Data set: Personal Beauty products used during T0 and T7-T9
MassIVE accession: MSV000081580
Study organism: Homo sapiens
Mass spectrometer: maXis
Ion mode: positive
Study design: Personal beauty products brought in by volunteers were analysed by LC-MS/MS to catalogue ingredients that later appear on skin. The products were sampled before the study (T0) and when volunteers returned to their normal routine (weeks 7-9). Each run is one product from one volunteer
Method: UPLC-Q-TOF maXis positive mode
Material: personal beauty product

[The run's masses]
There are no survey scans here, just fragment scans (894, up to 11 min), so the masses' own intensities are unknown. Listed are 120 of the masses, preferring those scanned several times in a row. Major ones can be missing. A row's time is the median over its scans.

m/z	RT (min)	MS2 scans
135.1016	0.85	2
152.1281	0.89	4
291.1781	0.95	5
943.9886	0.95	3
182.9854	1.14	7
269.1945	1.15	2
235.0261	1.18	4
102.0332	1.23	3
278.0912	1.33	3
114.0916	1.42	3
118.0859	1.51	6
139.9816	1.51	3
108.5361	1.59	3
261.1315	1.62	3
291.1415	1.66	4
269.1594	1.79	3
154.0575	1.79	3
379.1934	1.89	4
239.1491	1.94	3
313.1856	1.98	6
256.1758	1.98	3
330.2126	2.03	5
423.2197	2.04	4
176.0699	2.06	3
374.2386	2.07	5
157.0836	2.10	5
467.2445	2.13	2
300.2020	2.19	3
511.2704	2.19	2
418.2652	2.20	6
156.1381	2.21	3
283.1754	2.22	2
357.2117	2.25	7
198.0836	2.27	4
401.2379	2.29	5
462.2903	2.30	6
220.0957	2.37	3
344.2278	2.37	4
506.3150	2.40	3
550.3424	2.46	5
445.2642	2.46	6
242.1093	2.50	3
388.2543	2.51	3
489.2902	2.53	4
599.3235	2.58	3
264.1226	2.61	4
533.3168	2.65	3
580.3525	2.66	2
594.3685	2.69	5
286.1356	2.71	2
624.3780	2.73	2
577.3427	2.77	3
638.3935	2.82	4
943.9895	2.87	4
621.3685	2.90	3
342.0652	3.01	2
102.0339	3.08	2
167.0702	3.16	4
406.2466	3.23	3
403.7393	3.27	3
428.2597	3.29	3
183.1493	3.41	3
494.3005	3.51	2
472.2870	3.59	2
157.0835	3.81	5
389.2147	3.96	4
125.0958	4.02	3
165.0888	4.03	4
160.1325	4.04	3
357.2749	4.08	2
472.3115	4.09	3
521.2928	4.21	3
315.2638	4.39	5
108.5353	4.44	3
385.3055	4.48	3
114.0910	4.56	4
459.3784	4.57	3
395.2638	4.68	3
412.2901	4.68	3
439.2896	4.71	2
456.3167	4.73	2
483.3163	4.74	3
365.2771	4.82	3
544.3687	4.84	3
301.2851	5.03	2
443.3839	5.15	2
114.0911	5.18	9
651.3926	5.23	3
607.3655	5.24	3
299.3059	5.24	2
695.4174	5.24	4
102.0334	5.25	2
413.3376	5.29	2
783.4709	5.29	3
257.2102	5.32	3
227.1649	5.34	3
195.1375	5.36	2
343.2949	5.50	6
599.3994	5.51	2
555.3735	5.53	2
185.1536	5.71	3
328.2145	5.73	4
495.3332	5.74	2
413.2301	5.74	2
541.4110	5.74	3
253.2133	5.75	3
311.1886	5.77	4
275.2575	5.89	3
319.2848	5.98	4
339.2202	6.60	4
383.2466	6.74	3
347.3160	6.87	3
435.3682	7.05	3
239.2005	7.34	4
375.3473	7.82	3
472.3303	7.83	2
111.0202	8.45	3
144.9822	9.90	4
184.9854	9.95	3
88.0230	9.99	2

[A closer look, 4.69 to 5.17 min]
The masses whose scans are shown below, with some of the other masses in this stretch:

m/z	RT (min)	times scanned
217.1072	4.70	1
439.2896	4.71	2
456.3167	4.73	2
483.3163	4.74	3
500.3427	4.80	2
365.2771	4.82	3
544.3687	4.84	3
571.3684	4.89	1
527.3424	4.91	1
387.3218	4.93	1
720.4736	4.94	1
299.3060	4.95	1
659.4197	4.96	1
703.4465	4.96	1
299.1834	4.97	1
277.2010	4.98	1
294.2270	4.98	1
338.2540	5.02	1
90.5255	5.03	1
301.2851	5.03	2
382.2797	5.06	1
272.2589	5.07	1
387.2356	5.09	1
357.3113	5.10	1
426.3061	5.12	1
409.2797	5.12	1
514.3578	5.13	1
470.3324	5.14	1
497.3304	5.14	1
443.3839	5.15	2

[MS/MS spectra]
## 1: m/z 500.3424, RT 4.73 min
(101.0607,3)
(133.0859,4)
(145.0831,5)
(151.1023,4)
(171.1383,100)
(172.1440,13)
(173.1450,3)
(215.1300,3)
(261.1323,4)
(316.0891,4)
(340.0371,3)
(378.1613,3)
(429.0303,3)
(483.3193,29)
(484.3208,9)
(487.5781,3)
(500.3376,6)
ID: Tentative composition C23H50NO10+.
Peaks: 133.0859 = C6H13O3+; 171.1383 = C10H19O2+; 483.3193 = C23H47O10+ (loss of NH3); 500.3376 = precursor

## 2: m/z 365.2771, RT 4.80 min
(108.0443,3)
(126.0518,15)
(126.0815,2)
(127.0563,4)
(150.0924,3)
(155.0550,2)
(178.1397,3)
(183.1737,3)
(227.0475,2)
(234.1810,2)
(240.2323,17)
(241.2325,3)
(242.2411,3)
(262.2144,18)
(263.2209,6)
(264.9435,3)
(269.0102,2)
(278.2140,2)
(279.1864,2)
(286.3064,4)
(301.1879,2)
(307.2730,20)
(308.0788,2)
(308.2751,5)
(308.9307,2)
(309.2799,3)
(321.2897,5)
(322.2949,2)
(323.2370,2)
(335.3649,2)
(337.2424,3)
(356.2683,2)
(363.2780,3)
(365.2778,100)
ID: Likely Lauramidopropyl betaine, CCCCCCCCCCCC(=O)NCCC[N+](C)(C)CC(=O)[O-] or a close isomer (C19H38N2O3, [M+Na]+).
Peaks: 108.0443 = C6H6NO+; 126.0518 = C4H9NNaO2+; 150.0924 = C9H12NO+; 183.1737 = C12H23O+ (loss of C7H15N2NaO2); 234.1810 = C13H25NNaO+ (loss of C6H13NO2); 240.2323 = C15H30NO+ (loss of C4H8NNaO2); 321.2897 = C18H38N2NaO+ (loss of CO2); 365.2778 = precursor

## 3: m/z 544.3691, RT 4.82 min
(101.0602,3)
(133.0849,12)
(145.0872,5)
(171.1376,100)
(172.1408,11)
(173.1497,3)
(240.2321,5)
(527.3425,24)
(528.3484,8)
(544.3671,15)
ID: Tentative composition C25H54NO11+. This spectrum alone may not be enough to confirm it.
Peaks: 133.0849 = C6H13O3+; 145.0872 = C7H13O3+; 171.1376 = C10H19O2+; 240.2321 = C15H30NO+; 527.3425 = C25H51O11+ (loss of NH3); 544.3671 = precursor

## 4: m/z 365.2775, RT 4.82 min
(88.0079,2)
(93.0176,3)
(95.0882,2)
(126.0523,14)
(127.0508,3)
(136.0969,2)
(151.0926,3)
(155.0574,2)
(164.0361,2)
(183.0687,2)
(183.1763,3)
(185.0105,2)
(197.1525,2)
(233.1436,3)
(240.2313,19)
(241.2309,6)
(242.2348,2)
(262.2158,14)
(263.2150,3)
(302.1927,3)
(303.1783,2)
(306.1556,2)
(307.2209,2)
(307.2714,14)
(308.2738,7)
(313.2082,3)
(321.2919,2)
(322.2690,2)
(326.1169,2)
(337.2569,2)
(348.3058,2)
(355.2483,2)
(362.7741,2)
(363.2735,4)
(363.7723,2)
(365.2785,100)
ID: [M+Na]+ of C19H38N2O3; a weak lead is Lauramidopropyl betaine, CCCCCCCCCCCC(=O)NCCC[N+](C)(C)CC(=O)[O-] or something close to it.
Peaks: 126.0523 = C4H9NNaO2+; 136.0969 = C5H14NO3+; 240.2313 = C15H30NO+ (loss of C4H8NNaO2); 322.2690 = C18H37NNaO2+ (loss of HNCO); 365.2785 = precursor

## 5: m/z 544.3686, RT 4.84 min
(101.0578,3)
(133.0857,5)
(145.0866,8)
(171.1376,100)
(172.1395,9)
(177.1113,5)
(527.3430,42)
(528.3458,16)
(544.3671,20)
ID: Tentative composition C25H54NO11+. This spectrum alone may not be enough to confirm it.
Peaks: 133.0857 = C6H13O3+; 145.0866 = C7H13O3+; 171.1376 = C10H19O2+; 177.1113 = C8H17O4+; 527.3430 = C25H51O11+ (loss of NH3); 544.3671 = precursor

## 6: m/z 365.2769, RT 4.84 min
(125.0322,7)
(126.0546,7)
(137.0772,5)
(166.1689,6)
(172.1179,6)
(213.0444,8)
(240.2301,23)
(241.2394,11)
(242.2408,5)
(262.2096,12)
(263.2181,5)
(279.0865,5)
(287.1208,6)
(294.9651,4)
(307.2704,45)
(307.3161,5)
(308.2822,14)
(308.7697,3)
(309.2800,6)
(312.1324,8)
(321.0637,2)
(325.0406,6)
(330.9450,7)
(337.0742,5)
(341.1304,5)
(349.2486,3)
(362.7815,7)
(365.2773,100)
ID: [M+Na]+ of C19H38N2O3; a weak lead is Lauramidopropyl betaine, CCCCCCCCCCCC(=O)NCCC[N+](C)(C)CC(=O)[O-] or something close to it.

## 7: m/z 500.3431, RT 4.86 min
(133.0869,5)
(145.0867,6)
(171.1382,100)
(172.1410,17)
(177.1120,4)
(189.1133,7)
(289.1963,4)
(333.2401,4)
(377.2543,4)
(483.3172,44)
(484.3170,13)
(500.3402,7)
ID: Tentative composition C23H50NO10+.
Peaks: 133.0869 = C6H13O3+; 145.0867 = C7H13O3+; 171.1382 = C10H19O2+; 189.1133 = C9H17O4+; 483.3172 = C23H47O10+ (loss of NH3); 500.3402 = precursor

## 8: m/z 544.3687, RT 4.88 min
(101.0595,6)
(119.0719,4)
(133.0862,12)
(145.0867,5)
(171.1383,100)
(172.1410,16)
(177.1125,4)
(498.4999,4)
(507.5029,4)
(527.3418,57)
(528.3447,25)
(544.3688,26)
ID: Tentative composition C25H54NO11+. This spectrum alone may not be enough to confirm it.
Peaks: 101.0595 = C5H9O2+; 133.0862 = C6H13O3+; 145.0867 = C7H13O3+; 171.1383 = C10H19O2+; 177.1125 = C8H17O4+; 527.3418 = C25H51O11+ (loss of NH3); 544.3688 = precursor

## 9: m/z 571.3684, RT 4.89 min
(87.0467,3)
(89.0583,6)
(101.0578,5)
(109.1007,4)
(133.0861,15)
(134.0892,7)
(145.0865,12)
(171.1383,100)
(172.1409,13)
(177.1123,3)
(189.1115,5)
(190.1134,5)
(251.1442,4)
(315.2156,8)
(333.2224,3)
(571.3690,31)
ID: [M+H]+ of C27H54O12; a weak lead is CCCCCCCC(=O)OCCOCCOCCOCCOCC(O)COCCOCCOCCOCCO or something close to it. Likely class: Glycerolipids.
Structure candidates for C27H54O12 [M+H]+, most likely first: CCCCCCCC(=O)OCCOCCOCCOCCOCC(O)COCCOCCOCCOCCO, p=0.41; CCCCCCCC(=O)OCCOCCOCCOCCOCCOCCOCCOCCOCC(O)CO, p=0.05; not listed, p=0.54
Peaks: 89.0583 = C4H9O2+; 109.1007 = C8H13+; 133.0861 = C6H13O3+; 145.0865 = C7H13O3+; 171.1383 = C10H19O2+; 189.1115 = C9H17O4+; 251.1442 = C18H19O+; 571.3690 = precursor

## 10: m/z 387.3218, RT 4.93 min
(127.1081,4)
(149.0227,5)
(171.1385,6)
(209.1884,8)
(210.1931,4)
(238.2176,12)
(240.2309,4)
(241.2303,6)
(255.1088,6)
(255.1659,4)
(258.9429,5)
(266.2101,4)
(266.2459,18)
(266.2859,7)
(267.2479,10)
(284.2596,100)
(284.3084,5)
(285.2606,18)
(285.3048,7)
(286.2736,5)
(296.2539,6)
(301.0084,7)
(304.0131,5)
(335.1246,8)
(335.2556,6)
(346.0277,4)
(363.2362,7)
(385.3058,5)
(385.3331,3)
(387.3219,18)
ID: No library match. Tentative formulas, best first: C21H43N2O4+, score 0.43.

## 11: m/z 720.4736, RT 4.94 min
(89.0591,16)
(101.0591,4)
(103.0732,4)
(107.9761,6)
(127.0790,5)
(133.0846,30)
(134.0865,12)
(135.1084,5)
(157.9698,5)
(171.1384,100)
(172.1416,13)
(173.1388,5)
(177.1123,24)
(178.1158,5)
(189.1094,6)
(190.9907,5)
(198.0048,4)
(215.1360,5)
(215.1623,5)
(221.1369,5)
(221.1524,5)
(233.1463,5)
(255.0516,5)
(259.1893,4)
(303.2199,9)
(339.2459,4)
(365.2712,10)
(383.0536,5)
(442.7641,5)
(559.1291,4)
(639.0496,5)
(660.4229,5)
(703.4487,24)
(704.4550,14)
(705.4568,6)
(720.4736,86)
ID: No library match. No formula scored well. Neutral losses: NH3 to 703.4487. Fragments with one fitting formula: 89.0591 C4H9O2+. Often a marker: 89.0591 (polyethylene glycol unit); isomers are possible.

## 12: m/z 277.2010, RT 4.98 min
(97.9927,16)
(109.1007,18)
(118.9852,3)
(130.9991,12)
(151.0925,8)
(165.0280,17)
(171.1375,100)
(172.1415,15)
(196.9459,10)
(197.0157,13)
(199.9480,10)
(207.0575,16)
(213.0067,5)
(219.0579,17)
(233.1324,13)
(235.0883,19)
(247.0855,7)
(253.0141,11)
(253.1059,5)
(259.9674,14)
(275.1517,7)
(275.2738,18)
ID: Tentative composition C14H29O5+. Another ion of the same compound would help confirm this. Much of the strong signal is not assigned to this ion.

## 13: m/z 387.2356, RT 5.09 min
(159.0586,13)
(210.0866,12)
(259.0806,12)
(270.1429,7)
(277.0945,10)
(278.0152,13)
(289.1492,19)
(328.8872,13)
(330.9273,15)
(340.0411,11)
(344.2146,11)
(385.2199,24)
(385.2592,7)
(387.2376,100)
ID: The ion is C18H36NaO7+. Another ion of the same compound would help confirm this.

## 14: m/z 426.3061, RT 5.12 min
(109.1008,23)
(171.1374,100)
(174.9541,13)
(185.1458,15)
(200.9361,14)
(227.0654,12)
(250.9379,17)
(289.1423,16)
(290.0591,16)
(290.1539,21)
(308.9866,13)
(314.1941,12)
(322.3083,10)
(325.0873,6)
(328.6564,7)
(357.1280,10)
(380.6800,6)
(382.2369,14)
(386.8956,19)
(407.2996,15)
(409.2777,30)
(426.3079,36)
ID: The ion is C20H44NO8+. A better scan would help confirm this.

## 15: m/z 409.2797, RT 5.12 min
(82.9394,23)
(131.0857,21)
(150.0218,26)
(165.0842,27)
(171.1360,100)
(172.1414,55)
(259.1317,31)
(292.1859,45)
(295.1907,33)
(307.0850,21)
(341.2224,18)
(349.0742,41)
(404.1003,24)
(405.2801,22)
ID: The ion is C20H41O8+. A better scan would help confirm this. Much of the strong signal is not assigned to this ion.

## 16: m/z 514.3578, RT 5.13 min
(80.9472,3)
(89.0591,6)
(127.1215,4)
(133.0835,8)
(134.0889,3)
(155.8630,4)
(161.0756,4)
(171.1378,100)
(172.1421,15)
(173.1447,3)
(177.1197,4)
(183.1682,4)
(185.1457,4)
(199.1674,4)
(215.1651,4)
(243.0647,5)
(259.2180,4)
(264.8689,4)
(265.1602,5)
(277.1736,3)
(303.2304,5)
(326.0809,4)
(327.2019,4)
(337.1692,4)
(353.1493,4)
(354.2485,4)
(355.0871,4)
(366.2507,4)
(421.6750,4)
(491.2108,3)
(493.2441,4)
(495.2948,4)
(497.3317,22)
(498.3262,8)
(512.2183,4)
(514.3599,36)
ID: Tentative composition C24H52NO10+. This spectrum alone may not be enough to confirm it.
Structure candidates for C24H48O10 [M+NH4]+, most likely first: CCCCCCCC(=O)OCCOCCOCCOCCOCCOCCOCCOCCO, p=0.26; not listed, p=0.74
Peaks: 89.0591 = C4H9O2+; 171.1378 = C10H19O2+; 265.1602 = C19H21O+; 354.2485 = C16H36NO7+ (loss of C8H16O3); 497.3317 = C24H49O10+ (loss of NH3); 498.3262 = C23H48NO10+ (loss of CH4); 514.3599 = precursor

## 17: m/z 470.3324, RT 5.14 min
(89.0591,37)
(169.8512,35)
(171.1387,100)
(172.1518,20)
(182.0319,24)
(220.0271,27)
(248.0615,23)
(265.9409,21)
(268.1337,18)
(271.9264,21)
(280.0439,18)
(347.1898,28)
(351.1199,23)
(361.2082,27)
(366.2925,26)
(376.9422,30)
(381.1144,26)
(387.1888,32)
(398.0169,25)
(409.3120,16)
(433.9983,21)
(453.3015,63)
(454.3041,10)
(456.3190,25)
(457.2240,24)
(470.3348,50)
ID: The ion is C22H48NO9+. A better scan would help confirm this. Much of the strong signal is not assigned to this ion.

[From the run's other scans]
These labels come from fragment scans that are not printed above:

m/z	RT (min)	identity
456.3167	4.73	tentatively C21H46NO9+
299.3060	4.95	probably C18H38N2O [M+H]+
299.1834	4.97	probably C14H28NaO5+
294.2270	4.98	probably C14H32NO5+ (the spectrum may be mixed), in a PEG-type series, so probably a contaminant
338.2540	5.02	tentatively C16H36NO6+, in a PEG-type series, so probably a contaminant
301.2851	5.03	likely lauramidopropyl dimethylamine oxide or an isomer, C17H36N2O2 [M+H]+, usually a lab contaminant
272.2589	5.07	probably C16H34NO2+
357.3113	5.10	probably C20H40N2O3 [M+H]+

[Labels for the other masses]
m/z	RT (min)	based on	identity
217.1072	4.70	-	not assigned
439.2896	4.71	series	likely a PEG-type polymer or detergent, one of a series with steps of C2H4O
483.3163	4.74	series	likely a PEG-type polymer or detergent, one of a series with steps of C2H4O
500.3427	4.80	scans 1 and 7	tentatively C23H50NO10+
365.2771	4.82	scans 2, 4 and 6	likely Lauramidopropyl betaine or an isomer, C19H38N2O3 [M+Na]+, usually a lab contaminant
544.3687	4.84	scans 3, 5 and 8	tentatively C25H54NO11+
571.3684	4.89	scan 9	tentatively CCCCCCCC(=O)OCCOCCOCCOCCOCC(O)COCCOCCOCCOCCO or an isomer, C27H54O12 [M+H]+, usually a lab contaminant
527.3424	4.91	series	likely a PEG-type polymer or detergent, one of a series with steps of C2H4O
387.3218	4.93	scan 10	not assigned
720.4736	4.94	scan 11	not assigned
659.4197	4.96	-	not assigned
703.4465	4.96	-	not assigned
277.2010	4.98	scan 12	tentatively C14H29O5+ (the spectrum may be mixed)
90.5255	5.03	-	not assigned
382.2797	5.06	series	likely a PEG-type polymer or detergent, one of a series with steps of C2H4O
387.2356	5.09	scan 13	probably C18H36NaO7+
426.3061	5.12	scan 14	probably C20H44NO8+, in a PEG-type series, so probably a contaminant
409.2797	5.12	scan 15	probably C20H41O8+ (the spectrum may be mixed)
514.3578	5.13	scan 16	tentatively C24H52NO10+, in a PEG-type series, so probably a contaminant
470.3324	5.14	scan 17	probably C22H48NO9+ (the spectrum may be mixed), in a PEG-type series, so probably a contaminant
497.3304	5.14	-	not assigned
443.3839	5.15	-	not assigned